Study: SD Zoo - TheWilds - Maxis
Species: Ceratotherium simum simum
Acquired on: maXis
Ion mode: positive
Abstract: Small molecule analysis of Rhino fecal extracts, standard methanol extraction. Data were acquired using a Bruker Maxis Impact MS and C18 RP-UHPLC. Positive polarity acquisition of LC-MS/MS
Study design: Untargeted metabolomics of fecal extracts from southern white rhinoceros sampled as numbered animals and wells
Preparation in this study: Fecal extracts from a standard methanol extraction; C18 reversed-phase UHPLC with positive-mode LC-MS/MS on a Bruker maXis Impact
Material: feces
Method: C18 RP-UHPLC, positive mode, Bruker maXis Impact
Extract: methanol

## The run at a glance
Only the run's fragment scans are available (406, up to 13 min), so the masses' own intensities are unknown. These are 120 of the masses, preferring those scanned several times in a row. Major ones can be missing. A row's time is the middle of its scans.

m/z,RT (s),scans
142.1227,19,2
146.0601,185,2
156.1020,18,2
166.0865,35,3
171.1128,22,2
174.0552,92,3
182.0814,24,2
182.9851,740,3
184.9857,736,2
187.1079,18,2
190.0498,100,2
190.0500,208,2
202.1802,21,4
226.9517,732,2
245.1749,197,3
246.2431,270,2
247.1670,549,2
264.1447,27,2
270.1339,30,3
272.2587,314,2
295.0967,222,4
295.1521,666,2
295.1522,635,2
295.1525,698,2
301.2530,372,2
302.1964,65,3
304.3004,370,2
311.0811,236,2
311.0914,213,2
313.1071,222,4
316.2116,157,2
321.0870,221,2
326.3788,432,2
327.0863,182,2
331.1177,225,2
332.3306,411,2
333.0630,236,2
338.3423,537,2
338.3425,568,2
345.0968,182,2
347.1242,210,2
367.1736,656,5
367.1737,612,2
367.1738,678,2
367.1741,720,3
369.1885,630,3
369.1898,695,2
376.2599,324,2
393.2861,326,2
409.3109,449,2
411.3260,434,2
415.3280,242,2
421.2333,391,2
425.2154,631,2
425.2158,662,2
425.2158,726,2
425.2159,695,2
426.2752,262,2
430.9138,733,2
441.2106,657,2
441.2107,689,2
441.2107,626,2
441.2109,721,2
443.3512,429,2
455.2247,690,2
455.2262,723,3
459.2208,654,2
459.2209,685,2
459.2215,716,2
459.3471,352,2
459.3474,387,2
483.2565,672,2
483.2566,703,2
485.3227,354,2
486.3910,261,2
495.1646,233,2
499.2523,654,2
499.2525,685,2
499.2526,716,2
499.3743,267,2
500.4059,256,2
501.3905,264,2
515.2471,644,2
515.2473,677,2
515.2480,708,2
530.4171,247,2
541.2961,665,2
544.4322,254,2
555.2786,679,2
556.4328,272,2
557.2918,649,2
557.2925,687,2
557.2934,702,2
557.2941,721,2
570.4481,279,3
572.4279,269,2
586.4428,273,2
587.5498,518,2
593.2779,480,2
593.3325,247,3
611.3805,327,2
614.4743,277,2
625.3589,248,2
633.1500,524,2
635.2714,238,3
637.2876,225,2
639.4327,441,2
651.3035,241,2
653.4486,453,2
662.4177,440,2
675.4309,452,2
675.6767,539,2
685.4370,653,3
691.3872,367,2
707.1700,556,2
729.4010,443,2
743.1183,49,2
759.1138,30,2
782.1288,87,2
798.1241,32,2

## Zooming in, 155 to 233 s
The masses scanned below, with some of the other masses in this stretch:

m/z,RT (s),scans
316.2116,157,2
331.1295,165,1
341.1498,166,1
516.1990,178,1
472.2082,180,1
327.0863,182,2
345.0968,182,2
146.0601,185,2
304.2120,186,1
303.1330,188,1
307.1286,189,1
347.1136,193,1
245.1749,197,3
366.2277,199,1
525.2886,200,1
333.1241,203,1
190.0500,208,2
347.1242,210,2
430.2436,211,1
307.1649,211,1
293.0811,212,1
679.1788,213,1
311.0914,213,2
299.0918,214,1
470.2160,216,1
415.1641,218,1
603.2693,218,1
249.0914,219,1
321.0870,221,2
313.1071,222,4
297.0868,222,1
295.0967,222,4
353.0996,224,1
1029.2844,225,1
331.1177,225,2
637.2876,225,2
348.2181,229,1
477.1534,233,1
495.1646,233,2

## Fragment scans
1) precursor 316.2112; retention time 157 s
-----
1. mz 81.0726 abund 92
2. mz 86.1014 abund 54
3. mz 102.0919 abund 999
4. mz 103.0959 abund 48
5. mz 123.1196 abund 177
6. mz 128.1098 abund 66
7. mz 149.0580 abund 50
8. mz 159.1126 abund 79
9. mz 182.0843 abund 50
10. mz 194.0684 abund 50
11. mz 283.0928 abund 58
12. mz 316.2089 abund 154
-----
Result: Likely formula C16H29NO5 ([M+H]+, ion C16H30NO5+). This scan alone may not settle the call.
Peaks:
  102.0919 C5H12NO+
  316.2089 C16H30NO5+ (precursor)
Structure candidates for C16H29NO5 [M+H]+, most likely first:
  COC(=O)CCC(=O)OCCN1C(C)(C)CC(O)CC1(C)C, p=15%
  COC(=O)CCC(=O)OC1CC(C)(C)N(CCO)C(C)(C)C1 (in silico), p=4%
  something else, p=81%

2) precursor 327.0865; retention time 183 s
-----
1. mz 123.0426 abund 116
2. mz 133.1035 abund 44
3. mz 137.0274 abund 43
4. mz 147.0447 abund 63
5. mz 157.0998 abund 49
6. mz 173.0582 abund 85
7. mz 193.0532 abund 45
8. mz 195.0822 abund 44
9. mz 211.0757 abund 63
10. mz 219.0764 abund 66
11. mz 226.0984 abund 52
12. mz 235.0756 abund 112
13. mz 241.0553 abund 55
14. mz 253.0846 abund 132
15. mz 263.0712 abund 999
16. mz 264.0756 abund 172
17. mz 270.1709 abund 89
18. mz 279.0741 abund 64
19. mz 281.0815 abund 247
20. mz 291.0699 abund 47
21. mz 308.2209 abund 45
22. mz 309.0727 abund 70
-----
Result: Composition C18H15O6+; not identified further. This scan alone may not settle the call.
Peaks:
  147.0447 C9H7O2+ (loss of C9H8O4)
  211.0757 C14H11O2+ (loss of C4H4O4)
  235.0756 C16H11O2+ (loss of C2H4O4)
  263.0712 C17H11O3+ (loss of CH2O2 + H2O)
  281.0815 C17H13O4+ (loss of CH2O2)

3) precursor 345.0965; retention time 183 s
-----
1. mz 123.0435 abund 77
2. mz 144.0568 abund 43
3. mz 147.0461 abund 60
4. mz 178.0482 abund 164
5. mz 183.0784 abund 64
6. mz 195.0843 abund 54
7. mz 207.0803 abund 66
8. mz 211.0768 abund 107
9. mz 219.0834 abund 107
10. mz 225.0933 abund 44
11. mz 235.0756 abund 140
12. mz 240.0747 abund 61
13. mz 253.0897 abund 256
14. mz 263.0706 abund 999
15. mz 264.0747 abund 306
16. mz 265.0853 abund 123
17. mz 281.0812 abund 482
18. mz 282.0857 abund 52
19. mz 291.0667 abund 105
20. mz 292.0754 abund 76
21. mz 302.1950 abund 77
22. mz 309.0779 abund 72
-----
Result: Likely formula C18H16O7 ([M+H]+, ion C18H17O7+).
Peaks:
  207.0803 C15H11O+ (loss of C3H6O6)
  211.0768 C14H11O2+ (loss of C4H6O5)
  235.0756 C16H11O2+ (loss of C2H6O5)
  263.0706 C17H11O3+
  265.0853 C17H13O3+ (loss of CH4O4)
  281.0812 C17H13O4+ (loss of CH2O2 + H2O)
  291.0667 C18H11O4+ (loss of 3 H2O)

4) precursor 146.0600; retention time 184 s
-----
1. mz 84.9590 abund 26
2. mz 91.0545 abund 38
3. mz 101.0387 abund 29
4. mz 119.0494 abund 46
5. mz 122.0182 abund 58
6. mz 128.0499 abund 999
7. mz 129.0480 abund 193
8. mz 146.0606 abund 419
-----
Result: Composition C9H8NO+; not identified further. Likely class: Isoquinolines and derivatives.
Peaks:
  119.0494 C8H7O+ (loss of HCN)
  128.0499 C9H6N+ (loss of H2O)
  146.0606 C9H8NO+ (precursor)

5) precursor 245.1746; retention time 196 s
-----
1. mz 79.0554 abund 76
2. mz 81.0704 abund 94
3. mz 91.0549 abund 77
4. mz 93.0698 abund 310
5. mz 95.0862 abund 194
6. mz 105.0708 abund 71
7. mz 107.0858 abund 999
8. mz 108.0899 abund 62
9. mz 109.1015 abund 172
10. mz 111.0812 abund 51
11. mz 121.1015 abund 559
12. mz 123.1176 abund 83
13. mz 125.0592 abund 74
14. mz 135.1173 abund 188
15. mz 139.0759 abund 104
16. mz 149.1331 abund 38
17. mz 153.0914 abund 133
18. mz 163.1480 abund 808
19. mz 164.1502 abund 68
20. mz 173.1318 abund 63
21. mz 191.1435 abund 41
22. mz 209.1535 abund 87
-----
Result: Likely formula C13H24O4 ([M+H]+, ion C13H25O4+). Likely class: Prenol lipids.
Peaks:
  81.0704 C6H9+ (loss of C7H16O4)
  91.0549 C7H7+
  93.0698 C7H9+
  95.0862 C7H11+ (loss of C6H14O4)
  105.0708 C8H9+
  107.0858 C8H11+
  109.1015 C8H13+ (loss of C5H12O4)
  111.0812 C7H11O+ (loss of C6H14O3)
  121.1015 C9H13+
  123.1176 C9H15+ (loss of C4H10O4)
  125.0592 C7H9O2+
  135.1173 C10H15+
  163.1480 C12H19+
  173.1318 C13H17+
  191.1435 C13H19O+ (loss of 3 H2O)
  209.1535 C13H21O2+ (loss of 2 H2O)

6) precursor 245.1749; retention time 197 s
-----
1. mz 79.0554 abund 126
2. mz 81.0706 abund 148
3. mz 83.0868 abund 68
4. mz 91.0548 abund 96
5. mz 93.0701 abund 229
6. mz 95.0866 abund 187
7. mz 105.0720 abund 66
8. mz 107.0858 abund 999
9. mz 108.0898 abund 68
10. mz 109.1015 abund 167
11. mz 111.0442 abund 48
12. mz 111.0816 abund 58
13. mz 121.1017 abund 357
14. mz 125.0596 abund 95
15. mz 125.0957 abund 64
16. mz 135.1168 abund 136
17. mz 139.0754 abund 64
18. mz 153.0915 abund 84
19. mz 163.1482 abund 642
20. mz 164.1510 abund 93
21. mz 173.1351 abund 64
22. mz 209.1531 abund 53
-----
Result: Composition C13H25O4+; not identified further.
Peaks:
  81.0706 C6H9+ (loss of C7H16O4)
  91.0548 C7H7+
  93.0701 C7H9+
  95.0866 C7H11+ (loss of C6H14O4)
  107.0858 C8H11+
  109.1015 C8H13+ (loss of C5H12O4)
  111.0442 C6H7O2+
  111.0816 C7H11O+ (loss of C6H14O3)
  121.1017 C9H13+
  125.0596 C7H9O2+
  125.0957 C8H13O+ (loss of C5H12O3)
  135.1168 C10H15+
  163.1482 C12H19+
  209.1531 C13H21O2+ (loss of 2 H2O)

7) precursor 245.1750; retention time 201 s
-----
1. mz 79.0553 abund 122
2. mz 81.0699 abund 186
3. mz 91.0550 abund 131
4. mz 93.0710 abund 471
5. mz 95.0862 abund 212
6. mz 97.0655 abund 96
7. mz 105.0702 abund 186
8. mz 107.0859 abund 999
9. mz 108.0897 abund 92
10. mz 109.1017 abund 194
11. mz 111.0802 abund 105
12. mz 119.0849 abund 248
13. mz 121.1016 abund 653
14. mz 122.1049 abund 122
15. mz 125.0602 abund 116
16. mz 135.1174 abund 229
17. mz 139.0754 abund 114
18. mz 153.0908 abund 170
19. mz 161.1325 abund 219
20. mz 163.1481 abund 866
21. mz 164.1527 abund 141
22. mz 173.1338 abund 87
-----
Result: Likely formula C13H24O4 ([M+H]+, ion C13H25O4+).
Peaks:
  79.0553 C6H7+
  81.0699 C6H9+ (loss of C7H16O4)
  91.0550 C7H7+
  93.0710 C7H9+
  95.0862 C7H11+ (loss of C6H14O4)
  97.0655 C6H9O+ (loss of C7H16O3)
  105.0702 C8H9+
  107.0859 C8H11+
  109.1017 C8H13+ (loss of C5H12O4)
  111.0802 C7H11O+ (loss of C6H14O3)
  119.0849 C9H11+
  121.1016 C9H13+
  125.0602 C7H9O2+
  135.1174 C10H15+
  161.1325 C12H17+
  163.1481 C12H19+

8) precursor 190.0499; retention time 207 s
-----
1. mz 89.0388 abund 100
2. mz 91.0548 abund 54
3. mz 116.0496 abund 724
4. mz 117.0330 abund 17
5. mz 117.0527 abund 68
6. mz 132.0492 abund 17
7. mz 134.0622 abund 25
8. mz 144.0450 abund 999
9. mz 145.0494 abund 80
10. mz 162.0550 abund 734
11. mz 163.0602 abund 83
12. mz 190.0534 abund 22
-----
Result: [M+H]+, C10H7NO3, O=C(O)c1cc(O)c2ccccc2n1, Kynurenic acid [level 2].
Peaks:
  89.0388 C7H5+ (loss of C3H3NO3)
  116.0496 C8H6N+ (loss of C2H2O3)
  144.0450 C9H6NO+ (loss of CH2O2)
  162.0550 C9H8NO2+ (loss of CO)

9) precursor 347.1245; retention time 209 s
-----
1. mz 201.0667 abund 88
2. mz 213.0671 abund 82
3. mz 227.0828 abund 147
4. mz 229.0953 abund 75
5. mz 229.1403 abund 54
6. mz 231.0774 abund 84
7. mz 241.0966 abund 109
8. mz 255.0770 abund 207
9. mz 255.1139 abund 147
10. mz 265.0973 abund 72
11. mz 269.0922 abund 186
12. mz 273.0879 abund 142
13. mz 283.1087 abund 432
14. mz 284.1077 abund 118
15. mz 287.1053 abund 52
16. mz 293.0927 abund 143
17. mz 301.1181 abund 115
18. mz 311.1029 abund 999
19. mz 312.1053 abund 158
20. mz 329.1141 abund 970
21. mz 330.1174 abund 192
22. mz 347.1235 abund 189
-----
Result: Likely formula C17H18N2O6 ([M+H]+, ion C17H19N2O6+).
Peaks:
  201.0667 C11H9N2O2+ (loss of C6H10O4)
  213.0671 C12H9N2O2+ (loss of C5H10O4)
  227.0828 C13H11N2O2+ (loss of C4H8O4)
  231.0774 C12H11N2O3+ (loss of C5H8O3)
  241.0966 C14H13N2O2+ (loss of C3H6O4)
  255.0770 C14H11N2O3+ (loss of C3H8O3)
  255.1139 C15H15N2O2+ (loss of C2H4O4)
  265.0973 C16H13N2O2+
  269.0922 C15H13N2O3+ (loss of C2H6O3)
  273.0879 C14H13N2O4+ (loss of C3H6O2)
  283.1087 C16H15N2O3+ (loss of CH2O2 + H2O)
  293.0927 C17H13N2O3+ (loss of 3 H2O)
  301.1181 C16H17N2O4+ (loss of CH2O2)
  311.1029 C17H15N2O4+ (loss of 2 H2O)
  329.1141 C17H17N2O5+ (loss of H2O)
  347.1235 C17H19N2O6+ (precursor)
Structure candidates for C17H18N2O6 [M+H]+, most likely first:
  O=Cc1cc(CCC(=O)O)c(Cc2[nH]c(C=O)cc2CCC(=O)O)[nH]1, p=20%
  something else, p=80%

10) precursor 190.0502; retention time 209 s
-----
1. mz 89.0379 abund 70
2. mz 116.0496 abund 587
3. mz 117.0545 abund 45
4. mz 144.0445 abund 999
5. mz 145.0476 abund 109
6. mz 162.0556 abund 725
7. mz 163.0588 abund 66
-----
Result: C10H7NO3, seen as [M+H]+. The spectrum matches Kynurenic acid, O=C(O)c1cc(O)c2ccccc2n1 (MSI level 2).
Peaks:
  89.0379 C7H5+ (loss of C3H3NO3)
  116.0496 C8H6N+ (loss of C2H2O3)
  144.0445 C9H6NO+ (loss of CH2O2)
  162.0556 C9H8NO2+ (loss of CO)

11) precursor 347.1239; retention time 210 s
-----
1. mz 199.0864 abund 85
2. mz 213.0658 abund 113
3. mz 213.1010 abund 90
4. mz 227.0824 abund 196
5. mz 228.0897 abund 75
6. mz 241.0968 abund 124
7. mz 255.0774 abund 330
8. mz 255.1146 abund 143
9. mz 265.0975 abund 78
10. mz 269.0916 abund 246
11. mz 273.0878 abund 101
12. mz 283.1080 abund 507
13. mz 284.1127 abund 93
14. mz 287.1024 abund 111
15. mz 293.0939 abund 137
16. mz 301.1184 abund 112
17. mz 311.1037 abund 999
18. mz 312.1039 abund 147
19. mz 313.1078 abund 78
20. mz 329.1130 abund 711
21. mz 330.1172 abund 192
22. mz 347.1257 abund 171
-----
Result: Likely formula C17H18N2O6 ([M+H]+, ion C17H19N2O6+).
Peaks:
  199.0864 C12H11N2O+ (loss of C5H8O5)
  213.0658 C12H9N2O2+ (loss of C5H10O4)
  227.0824 C13H11N2O2+ (loss of C4H8O4)
  241.0968 C14H13N2O2+ (loss of C3H6O4)
  255.0774 C14H11N2O3+ (loss of C3H8O3)
  265.0975 C16H13N2O2+
  269.0916 C15H13N2O3+ (loss of C2H6O3)
  273.0878 C14H13N2O4+ (loss of C3H6O2)
  283.1080 C16H15N2O3+ (loss of CH2O2 + H2O)
  287.1024 C15H15N2O4+ (loss of C2H4O2)
  293.0939 C17H13N2O3+ (loss of 3 H2O)
  301.1184 C16H17N2O4+ (loss of CH2O2)
  311.1037 C17H15N2O4+ (loss of 2 H2O)
  329.1130 C17H17N2O5+ (loss of H2O)
  347.1257 C17H19N2O6+ (precursor)
Structure candidates for C17H18N2O6 [M+H]+, most likely first:
  O=Cc1cc(CCC(=O)O)c(Cc2[nH]c(C=O)cc2CCC(=O)O)[nH]1, p=20%
  something else, p=80%

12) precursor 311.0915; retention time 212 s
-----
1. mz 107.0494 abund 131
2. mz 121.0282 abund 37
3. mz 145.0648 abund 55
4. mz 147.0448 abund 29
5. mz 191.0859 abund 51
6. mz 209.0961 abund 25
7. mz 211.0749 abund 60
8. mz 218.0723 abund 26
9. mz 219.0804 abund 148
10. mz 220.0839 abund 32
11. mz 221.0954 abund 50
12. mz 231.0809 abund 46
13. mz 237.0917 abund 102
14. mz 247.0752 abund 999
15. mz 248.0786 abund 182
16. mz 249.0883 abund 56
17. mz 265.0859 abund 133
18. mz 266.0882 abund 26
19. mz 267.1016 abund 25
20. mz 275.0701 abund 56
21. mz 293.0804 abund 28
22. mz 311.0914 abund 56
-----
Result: Likely formula C18H14O5 ([M+H]+, ion C18H15O5+).
Peaks:
  107.0494 C7H7O+
  145.0648 C10H9O+ (loss of C8H6O4)
  191.0859 C15H11+ (loss of C3H4O5)
  211.0749 C14H11O2+ (loss of C4H4O3)
  219.0804 C16H11O+ (loss of C2H4O4)
  221.0954 C16H13O+ (loss of C2H2O4)
  231.0809 C17H11O+ (loss of CH4O4)
  237.0917 C16H13O2+ (loss of C2H2O3)
  247.0752 C17H11O2+ (loss of CH2O2 + H2O)
  265.0859 C17H13O3+ (loss of CH2O2)
  275.0701 C18H11O3+ (loss of 2 H2O)
  311.0914 C18H15O5+ (precursor)

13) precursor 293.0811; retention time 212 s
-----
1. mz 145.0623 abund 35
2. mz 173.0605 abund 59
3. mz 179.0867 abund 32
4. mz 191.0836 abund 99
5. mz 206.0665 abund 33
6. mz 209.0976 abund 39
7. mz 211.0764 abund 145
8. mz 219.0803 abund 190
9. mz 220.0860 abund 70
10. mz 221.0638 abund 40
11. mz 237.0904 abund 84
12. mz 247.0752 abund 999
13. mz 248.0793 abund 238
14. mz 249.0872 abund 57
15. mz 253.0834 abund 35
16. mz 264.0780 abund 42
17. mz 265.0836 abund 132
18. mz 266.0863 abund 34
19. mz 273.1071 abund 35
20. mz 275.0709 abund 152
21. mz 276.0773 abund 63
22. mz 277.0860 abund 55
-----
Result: Comes out with scan 12, and the two masses fit one molecule, C18H14O5, as [M+H]+ there and [M+H-H2O]+ here. That would make the ion C18H13O4+.
Peaks:
  173.0605 C11H9O2+ (loss of C7H4O2)
  211.0764 C14H11O2+ (loss of C4H2O2)
  219.0803 C16H11O+ (loss of C2H2O3)
  237.0904 C16H13O2+ (loss of C2O2)
  247.0752 C17H11O2+ (loss of CH2O2)
  275.0709 C18H11O3+ (loss of H2O)
Structure candidates for C18H12O4 [M+H]+, most likely first:
  2,3-bis(4-hydroxyphenyl)cyclohexa-2,5-diene-1,4-dione, O=C1C=CC(=O)C(c2ccc(O)cc2)=C1c1ccc(O)cc1, p=6%
  4,5,9-trihydroxy-2-methylbenzo[b]fluoren-10-one, Cc1cc(O)c2c(c1)C=C1C(=O)c3c(O)cccc3C(O)=C12, p=4%
  something else, p=90%

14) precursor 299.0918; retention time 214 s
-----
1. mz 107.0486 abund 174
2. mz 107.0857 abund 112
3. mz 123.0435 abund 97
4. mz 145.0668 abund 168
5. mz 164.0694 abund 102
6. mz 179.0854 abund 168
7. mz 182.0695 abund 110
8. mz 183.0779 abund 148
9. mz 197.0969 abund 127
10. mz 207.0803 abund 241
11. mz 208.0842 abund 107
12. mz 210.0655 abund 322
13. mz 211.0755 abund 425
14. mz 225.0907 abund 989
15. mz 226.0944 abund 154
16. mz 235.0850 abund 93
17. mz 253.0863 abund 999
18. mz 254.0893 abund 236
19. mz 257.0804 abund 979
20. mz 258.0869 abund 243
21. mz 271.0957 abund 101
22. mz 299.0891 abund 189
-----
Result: Composition C17H15O5+; not identified further.
Peaks:
  107.0486 C7H7O+ (loss of C10H8O4)
  179.0854 C14H11+ (loss of C3H4O5)
  197.0969 C14H13O+ (loss of C3H2O4)
  207.0803 C15H11O+ (loss of C2H4O4)
  211.0755 C14H11O2+ (loss of C3H4O3)
  225.0907 C15H13O2+ (loss of C2H2O3)
  253.0863 C16H13O3+ (loss of CH2O2)
  257.0804 C15H13O4+ (loss of C2H2O)
  271.0957 C16H15O4+ (loss of CO)
  299.0891 C17H15O5+ (precursor)

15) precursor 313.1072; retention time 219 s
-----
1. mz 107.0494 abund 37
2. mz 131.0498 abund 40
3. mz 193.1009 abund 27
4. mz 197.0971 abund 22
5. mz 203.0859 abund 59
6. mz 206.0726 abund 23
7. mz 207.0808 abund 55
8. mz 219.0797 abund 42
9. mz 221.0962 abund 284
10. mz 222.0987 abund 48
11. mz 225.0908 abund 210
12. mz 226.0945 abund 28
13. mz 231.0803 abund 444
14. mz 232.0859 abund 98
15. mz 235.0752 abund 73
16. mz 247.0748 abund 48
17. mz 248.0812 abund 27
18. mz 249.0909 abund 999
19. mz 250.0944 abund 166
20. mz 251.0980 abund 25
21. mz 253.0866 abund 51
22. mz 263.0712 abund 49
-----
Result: Likely formula C18H16O5 ([M+H]+, ion C18H17O5+).
Peaks:
  203.0859 C16H11+ (loss of C2H6O5)
  207.0808 C15H11O+ (loss of C3H6O4)
  219.0797 C16H11O+ (loss of C2H6O4)
  221.0962 C16H13O+ (loss of C2H4O4)
  225.0908 C15H13O2+ (loss of C3H4O3)
  231.0803 C17H11O+
  235.0752 C16H11O2+ (loss of C2H6O3)
  247.0748 C17H11O2+
  249.0909 C17H13O2+ (loss of CH2O2 + H2O)
  253.0866 C16H13O3+ (loss of C2H4O2)
  263.0712 C17H11O3+

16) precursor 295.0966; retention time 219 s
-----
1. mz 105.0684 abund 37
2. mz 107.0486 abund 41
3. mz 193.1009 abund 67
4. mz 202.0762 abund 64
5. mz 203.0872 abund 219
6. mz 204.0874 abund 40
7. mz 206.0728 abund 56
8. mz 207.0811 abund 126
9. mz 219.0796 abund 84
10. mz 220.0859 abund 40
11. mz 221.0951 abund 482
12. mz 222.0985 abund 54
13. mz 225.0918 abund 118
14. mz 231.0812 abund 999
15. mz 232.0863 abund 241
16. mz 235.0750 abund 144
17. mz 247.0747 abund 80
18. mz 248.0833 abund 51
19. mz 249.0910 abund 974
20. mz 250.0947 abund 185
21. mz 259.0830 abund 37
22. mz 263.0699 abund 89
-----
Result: Composition C18H15O4+; not identified further.
Peaks:
  107.0486 C7H7O+ (loss of C11H8O3)
  193.1009 C15H13+ (loss of C3H2O4)
  207.0811 C15H11O+ (loss of C3H4O3)
  219.0796 C16H11O+ (loss of C2H4O3)
  225.0918 C15H13O2+ (loss of C3H2O2)
  231.0812 C17H11O+ (loss of CH2O2 + H2O)
  235.0750 C16H11O2+ (loss of C2H4O2)
  247.0747 C17H11O2+ (loss of CH4O2)
  249.0910 C17H13O2+ (loss of CH2O2)
  263.0699 C17H11O3+ (loss of CH4O)

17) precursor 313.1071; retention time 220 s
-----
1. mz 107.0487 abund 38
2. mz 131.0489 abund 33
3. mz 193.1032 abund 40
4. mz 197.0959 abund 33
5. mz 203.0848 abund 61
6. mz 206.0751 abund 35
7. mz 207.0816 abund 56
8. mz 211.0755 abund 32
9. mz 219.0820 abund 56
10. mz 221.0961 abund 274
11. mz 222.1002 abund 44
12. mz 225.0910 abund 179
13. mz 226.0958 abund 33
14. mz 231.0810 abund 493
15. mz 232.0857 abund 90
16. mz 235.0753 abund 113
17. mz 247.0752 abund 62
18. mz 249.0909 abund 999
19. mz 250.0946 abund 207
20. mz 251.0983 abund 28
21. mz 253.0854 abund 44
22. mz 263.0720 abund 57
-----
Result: Composition C18H17O5+; not identified further.
Peaks:
  203.0848 C16H11+ (loss of C2H6O5)
  207.0816 C15H11O+ (loss of C3H6O4)
  221.0961 C16H13O+ (loss of C2H4O4)
  225.0910 C15H13O2+ (loss of C3H4O3)
  231.0810 C17H11O+
  235.0753 C16H11O2+ (loss of C2H6O3)
  247.0752 C17H11O2+
  249.0909 C17H13O2+ (loss of CH2O2 + H2O)
  253.0854 C16H13O3+ (loss of C2H4O2)
  263.0720 C17H11O3+

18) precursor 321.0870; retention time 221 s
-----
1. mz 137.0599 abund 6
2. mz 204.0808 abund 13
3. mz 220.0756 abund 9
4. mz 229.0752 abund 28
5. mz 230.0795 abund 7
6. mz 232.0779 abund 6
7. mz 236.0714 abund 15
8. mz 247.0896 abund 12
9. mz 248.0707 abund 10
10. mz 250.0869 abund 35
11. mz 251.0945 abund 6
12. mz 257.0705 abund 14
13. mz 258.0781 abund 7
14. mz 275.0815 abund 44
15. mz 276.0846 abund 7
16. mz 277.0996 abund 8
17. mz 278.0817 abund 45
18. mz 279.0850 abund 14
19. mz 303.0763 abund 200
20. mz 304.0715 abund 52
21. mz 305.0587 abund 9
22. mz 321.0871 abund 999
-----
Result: Likely formula C18H12N2O4 ([M+H]+, ion C18H13N2O4+).
Peaks:
  204.0808 C15H10N+ (loss of C3H3NO4)
  220.0756 C15H10NO+ (loss of C3H3NO3)
  229.0752 C16H9N2+ (loss of C2H4O4)
  236.0714 C15H10NO2+ (loss of C3H3NO2)
  248.0707 C16H10NO2+ (loss of C2H3NO2)
  250.0869 C16H12NO2+ (loss of C2HNO2)
  257.0705 C17H9N2O+ (loss of CH2O2 + H2O)
  275.0815 C17H11N2O2+ (loss of CH2O2)
  278.0817 C17H12NO3+ (loss of HNCO)
  303.0763 C18H11N2O3+ (loss of H2O)
  321.0871 C18H13N2O4+ (precursor)

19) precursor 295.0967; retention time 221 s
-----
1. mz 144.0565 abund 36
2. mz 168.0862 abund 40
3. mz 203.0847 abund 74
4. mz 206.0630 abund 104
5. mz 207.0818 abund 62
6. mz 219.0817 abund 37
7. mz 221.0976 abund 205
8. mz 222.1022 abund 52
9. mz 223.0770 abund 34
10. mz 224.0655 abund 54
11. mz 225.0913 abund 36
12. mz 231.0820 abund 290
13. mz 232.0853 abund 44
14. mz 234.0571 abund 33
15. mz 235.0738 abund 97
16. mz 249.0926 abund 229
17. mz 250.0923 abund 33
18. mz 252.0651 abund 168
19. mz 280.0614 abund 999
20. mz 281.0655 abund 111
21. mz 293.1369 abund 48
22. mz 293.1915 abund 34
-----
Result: Composition C18H15O4+; not identified further. This scan alone may not settle the call. Much of the strong signal is not assigned to this ion.

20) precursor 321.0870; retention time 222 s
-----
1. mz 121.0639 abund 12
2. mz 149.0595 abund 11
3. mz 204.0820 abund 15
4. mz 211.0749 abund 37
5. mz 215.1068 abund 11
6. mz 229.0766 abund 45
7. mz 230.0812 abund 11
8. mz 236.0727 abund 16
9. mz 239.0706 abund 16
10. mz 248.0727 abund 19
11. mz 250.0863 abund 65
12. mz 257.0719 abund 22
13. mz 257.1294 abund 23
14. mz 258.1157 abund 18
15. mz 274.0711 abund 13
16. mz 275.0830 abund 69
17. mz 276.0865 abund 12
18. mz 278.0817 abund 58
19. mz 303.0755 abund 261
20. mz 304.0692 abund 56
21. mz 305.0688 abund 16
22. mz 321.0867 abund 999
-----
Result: Likely formula C18H12N2O4 ([M+H]+, ion C18H13N2O4+).
Peaks:
  204.0820 C15H10N+ (loss of C3H3NO4)
  211.0749 C14H11O2+ (loss of C4H2N2O2)
  229.0766 C16H9N2+ (loss of C2H4O4)
  239.0706 C15H11O3+ (loss of C3H2N2O)
  250.0863 C16H12NO2+ (loss of C2HNO2)
  257.0719 C17H9N2O+ (loss of CH2O2 + H2O)
  275.0830 C17H11N2O2+ (loss of CH2O2)
  278.0817 C17H12NO3+ (loss of HNCO)
  303.0755 C18H11N2O3+ (loss of H2O)
  321.0867 C18H13N2O4+ (precursor)

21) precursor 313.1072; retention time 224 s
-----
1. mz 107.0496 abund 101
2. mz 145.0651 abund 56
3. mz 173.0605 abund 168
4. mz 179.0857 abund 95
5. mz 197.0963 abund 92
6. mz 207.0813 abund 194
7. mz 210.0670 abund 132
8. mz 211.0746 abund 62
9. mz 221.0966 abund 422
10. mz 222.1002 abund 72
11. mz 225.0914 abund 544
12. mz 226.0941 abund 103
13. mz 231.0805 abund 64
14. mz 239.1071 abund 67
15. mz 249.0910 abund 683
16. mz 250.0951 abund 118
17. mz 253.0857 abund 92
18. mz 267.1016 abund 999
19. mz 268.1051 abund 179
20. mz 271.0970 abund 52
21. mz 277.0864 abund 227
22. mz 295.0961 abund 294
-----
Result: Composition C18H17O5+; not identified further.
Peaks:
  107.0496 C7H7O+
  145.0651 C10H9O+ (loss of C8H8O4)
  173.0605 C11H9O2+ (loss of C7H8O3)
  179.0857 C14H11+ (loss of C4H6O5)
  197.0963 C14H13O+ (loss of C4H4O4)
  207.0813 C15H11O+ (loss of C3H6O4)
  210.0670 C14H10O2+•
  211.0746 C14H11O2+ (loss of C4H6O3)
  221.0966 C16H13O+ (loss of C2H4O4)
  225.0914 C15H13O2+ (loss of C3H4O3)
  231.0805 C17H11O+
  239.1071 C16H15O2+ (loss of C2H2O3)
  249.0910 C17H13O2+ (loss of CH2O2 + H2O)
  253.0857 C16H13O3+ (loss of C2H4O2)
  267.1016 C17H15O3+ (loss of CH2O2)
  271.0970 C16H15O4+ (loss of C2H2O)
  277.0864 C18H13O3+ (loss of 2 H2O)
  295.0961 C18H15O4+ (loss of H2O)

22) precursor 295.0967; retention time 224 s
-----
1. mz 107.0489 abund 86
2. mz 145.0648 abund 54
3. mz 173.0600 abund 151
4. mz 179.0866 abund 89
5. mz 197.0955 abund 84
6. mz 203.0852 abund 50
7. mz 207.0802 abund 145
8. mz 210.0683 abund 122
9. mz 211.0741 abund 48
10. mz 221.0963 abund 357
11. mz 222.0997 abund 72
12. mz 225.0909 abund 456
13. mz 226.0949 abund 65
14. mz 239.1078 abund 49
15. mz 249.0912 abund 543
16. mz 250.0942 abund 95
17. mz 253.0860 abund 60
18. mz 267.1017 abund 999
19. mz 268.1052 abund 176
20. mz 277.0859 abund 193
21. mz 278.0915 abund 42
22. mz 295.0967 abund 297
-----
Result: Composition C18H15O4+; not identified further.
Peaks:
  107.0489 C7H7O+ (loss of C11H8O3)
  145.0648 C10H9O+ (loss of C8H6O3)
  173.0600 C11H9O2+ (loss of C7H6O2)
  179.0866 C14H11+ (loss of C4H4O4)
  197.0955 C14H13O+ (loss of C4H2O3)
  203.0852 C16H11+ (loss of C2H4O4)
  207.0802 C15H11O+ (loss of C3H4O3)
  210.0683 C14H10O2+•
  221.0963 C16H13O+ (loss of C2H2O3)
  225.0909 C15H13O2+ (loss of C3H2O2)
  239.1078 C16H15O2+ (loss of C2O2)
  249.0912 C17H13O2+ (loss of CH2O2)
  253.0860 C16H13O3+ (loss of C2H2O)
  267.1017 C17H15O3+ (loss of CO)
  277.0859 C18H13O3+ (loss of H2O)
  295.0967 C18H15O4+ (precursor)

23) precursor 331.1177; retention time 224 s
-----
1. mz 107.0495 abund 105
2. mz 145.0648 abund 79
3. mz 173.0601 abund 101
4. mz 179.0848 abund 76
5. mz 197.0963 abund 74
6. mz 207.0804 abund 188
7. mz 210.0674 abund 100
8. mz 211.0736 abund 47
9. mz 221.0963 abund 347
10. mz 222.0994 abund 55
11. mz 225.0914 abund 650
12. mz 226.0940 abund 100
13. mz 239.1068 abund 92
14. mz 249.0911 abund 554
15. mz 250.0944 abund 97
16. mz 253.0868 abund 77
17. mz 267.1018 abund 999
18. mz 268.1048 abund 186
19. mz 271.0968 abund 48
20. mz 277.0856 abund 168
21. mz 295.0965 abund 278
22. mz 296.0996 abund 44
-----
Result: Likely formula C18H18O6 ([M+H]+, ion C18H19O6+).
Peaks:
  107.0495 C7H7O+
  145.0648 C10H9O+ (loss of C8H10O5)
  173.0601 C11H9O2+ (loss of C7H10O4)
  179.0848 C14H11+ (loss of C4H8O6)
  197.0963 C14H13O+ (loss of C4H6O5)
  207.0804 C15H11O+ (loss of C3H8O5)
  210.0674 C14H10O2+•
  221.0963 C16H13O+ (loss of C2H6O5)
  225.0914 C15H13O2+ (loss of C3H6O4)
  239.1068 C16H15O2+ (loss of C2H4O4)
  249.0911 C17H13O2+
  253.0868 C16H13O3+ (loss of C2H6O3)
  267.1018 C17H15O3+ (loss of CH2O2 + H2O)
  271.0968 C16H15O4+ (loss of C2H4O2)
  277.0856 C18H13O3+ (loss of 3 H2O)
  295.0965 C18H15O4+ (loss of 2 H2O)

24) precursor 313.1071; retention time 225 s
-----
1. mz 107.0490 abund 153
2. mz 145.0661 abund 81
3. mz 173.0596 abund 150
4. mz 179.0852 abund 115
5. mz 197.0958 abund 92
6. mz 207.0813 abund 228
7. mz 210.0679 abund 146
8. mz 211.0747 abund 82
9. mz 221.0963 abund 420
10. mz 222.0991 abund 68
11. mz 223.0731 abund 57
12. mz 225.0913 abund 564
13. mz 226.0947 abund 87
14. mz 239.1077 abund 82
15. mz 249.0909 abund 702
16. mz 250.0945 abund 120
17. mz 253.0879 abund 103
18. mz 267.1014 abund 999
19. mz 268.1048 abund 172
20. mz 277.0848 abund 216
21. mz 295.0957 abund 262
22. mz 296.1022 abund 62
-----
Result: Comes out with scan 23, and together they fit one molecule, C18H18O6, as [M+H]+ there and [M+H-H2O]+ here. That would make the ion C18H17O5+.
Peaks:
  107.0490 C7H7O+
  173.0596 C11H9O2+ (loss of C7H8O3)
  179.0852 C14H11+ (loss of C4H6O5)
  197.0958 C14H13O+ (loss of C4H4O4)
  207.0813 C15H11O+ (loss of C3H6O4)
  210.0679 C14H10O2+•
  211.0747 C14H11O2+ (loss of C4H6O3)
  221.0963 C16H13O+ (loss of C2H4O4)
  225.0913 C15H13O2+ (loss of C3H4O3)
  239.1077 C16H15O2+ (loss of C2H2O3)
  249.0909 C17H13O2+ (loss of CH2O2 + H2O)
  267.1014 C17H15O3+ (loss of CH2O2)
  277.0848 C18H13O3+ (loss of 2 H2O)
  295.0957 C18H15O4+ (loss of H2O)

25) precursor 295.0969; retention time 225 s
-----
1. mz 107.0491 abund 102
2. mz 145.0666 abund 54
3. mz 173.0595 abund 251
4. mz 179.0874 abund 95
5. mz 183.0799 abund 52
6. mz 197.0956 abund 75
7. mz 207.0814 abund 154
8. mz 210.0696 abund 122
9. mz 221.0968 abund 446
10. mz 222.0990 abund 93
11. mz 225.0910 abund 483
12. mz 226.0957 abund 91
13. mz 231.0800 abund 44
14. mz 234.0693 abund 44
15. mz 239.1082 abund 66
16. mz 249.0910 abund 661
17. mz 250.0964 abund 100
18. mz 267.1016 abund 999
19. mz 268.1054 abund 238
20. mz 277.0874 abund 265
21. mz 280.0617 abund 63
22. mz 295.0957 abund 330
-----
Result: Appears at about the same time as scan 23, and together they fit one molecule, C18H18O6, as [M+H]+ there and [M+H-2H2O]+ here. That would make the ion C18H15O4+.
Peaks:
  107.0491 C7H7O+ (loss of C11H8O3)
  173.0595 C11H9O2+ (loss of C7H6O2)
  183.0799 C13H11O+ (loss of C5H4O3)
  197.0956 C14H13O+ (loss of C4H2O3)
  207.0814 C15H11O+ (loss of C3H4O3)
  221.0968 C16H13O+ (loss of C2H2O3)
  225.0910 C15H13O2+ (loss of C3H2O2)
  231.0800 C17H11O+ (loss of CH2O2 + H2O)
  239.1082 C16H15O2+ (loss of C2O2)
  249.0910 C17H13O2+ (loss of CH2O2)
  267.1016 C17H15O3+ (loss of CO)
  277.0874 C18H13O3+ (loss of H2O)
  295.0957 C18H15O4+ (precursor)

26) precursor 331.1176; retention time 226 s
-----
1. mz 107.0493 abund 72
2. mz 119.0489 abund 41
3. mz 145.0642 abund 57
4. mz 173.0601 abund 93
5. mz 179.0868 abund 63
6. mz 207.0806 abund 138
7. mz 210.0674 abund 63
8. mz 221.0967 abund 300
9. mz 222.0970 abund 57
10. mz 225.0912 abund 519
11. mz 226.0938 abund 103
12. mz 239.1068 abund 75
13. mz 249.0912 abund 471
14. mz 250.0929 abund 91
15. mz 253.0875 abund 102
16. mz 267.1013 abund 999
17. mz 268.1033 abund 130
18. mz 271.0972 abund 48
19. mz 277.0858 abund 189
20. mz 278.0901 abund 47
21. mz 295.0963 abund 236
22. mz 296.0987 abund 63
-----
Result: Likely formula C18H18O6 ([M+H]+, ion C18H19O6+).
Peaks:
  107.0493 C7H7O+
  119.0489 C8H7O+
  145.0642 C10H9O+ (loss of C8H10O5)
  173.0601 C11H9O2+ (loss of C7H10O4)
  207.0806 C15H11O+ (loss of C3H8O5)
  221.0967 C16H13O+ (loss of C2H6O5)
  225.0912 C15H13O2+ (loss of C3H6O4)
  239.1068 C16H15O2+ (loss of C2H4O4)
  249.0912 C17H13O2+
  253.0875 C16H13O3+ (loss of C2H6O3)
  267.1013 C17H15O3+ (loss of CH2O2 + H2O)
  271.0972 C16H15O4+ (loss of C2H4O2)
  277.0858 C18H13O3+ (loss of 3 H2O)
  295.0963 C18H15O4+ (loss of 2 H2O)

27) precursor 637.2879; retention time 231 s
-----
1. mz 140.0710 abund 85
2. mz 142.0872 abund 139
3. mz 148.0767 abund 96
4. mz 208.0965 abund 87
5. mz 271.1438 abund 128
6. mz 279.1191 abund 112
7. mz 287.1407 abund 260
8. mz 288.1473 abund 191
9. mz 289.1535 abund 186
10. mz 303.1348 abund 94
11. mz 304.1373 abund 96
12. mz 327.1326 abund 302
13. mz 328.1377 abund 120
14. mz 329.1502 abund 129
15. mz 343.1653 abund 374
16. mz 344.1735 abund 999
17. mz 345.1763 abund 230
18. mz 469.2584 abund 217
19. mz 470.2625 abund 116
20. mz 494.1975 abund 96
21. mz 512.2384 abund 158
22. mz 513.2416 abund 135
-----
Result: Likely formula C33H40N4O9 ([M+H]+, ion C33H41N4O9+). This scan alone may not settle the call.
Peaks:
  140.0710 C7H10NO2+
  142.0872 C7H12NO2+
  148.0767 C9H10NO+
  208.0965 C11H14NO3+
  271.1438 C16H19N2O2+
  279.1191 C10H19N2O7+
  287.1407 C16H19N2O3+
  288.1473 C16H20N2O3+•
  289.1535 C16H21N2O3+
  303.1348 C16H19N2O4+
  327.1326 C18H19N2O4+
  329.1502 C18H21N2O4+
  343.1653 C19H23N2O4+
  344.1735 C19H24N2O4+•
  494.1975 C31H28NO5+
  512.2384 C27H34N3O7+ (loss of C6H7NO2)
  513.2416 C31H33N2O5+ (loss of C2H8N2O4)

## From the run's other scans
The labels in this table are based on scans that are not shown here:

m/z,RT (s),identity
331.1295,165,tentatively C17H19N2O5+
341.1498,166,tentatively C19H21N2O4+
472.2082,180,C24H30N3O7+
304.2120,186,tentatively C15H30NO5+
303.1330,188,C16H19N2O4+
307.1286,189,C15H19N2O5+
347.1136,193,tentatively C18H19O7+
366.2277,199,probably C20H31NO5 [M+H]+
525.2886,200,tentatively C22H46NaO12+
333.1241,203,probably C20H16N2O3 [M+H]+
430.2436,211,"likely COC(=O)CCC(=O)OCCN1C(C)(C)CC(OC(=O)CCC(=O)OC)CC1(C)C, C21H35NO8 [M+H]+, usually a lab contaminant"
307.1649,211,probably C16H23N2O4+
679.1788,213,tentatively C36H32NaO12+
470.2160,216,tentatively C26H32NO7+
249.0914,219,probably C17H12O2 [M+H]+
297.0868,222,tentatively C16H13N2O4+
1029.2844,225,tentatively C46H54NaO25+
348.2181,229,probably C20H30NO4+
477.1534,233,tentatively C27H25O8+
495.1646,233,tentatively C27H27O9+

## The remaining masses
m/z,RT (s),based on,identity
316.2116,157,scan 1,probably C16H29NO5 [M+H]+
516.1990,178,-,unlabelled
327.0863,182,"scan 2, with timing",probably [M+H-H2O]+ of the molecule that gives 345.0968 (C18H16O7)
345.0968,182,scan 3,probably C18H16O7 [M+H]+
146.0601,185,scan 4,C9H8NO+
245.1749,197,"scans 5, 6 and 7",probably C13H24O4 [M+H]+
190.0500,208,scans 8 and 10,"putatively Kynurenic acid, C10H7NO3 [M+H]+"
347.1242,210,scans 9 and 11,probably C17H18N2O6 [M+H]+
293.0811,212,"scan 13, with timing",probably [M+H-H2O]+ of the molecule that gives 311.0914 (C18H14O5)
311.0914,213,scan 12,probably C18H14O5 [M+H]+
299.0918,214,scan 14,C17H15O5+
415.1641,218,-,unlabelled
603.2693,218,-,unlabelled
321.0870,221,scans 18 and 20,probably C18H12N2O4 [M+H]+
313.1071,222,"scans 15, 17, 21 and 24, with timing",probably [M+H-H2O]+ of the molecule that gives 331.1177 (C18H18O6)
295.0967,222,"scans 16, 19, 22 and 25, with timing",probably [M+H-2H2O]+ of the molecule that gives 331.1177 (C18H18O6)
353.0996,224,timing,probably [M+Na]+ of the molecule that gives 331.1177 (C18H18O6)
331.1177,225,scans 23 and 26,probably C18H18O6 [M+H]+
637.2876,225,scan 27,probably C33H40N4O9 [M+H]+

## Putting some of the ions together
- At 182 s, 2 masses probably come from one molecule, C18H16O7: 345.0968 [M+H]+ and 327.0863 [M+H-H2O]+.
- At 213 s, 2 masses probably come from one molecule, C18H14O5: 311.0914 [M+H]+ and 293.0811 [M+H-H2O]+.
- At 225 s, 4 masses probably come from one molecule, C18H18O6: 331.1177 [M+H]+, 353.0996 [M+Na]+, 313.1071 [M+H-H2O]+ and 295.0967 [M+H-2H2O]+.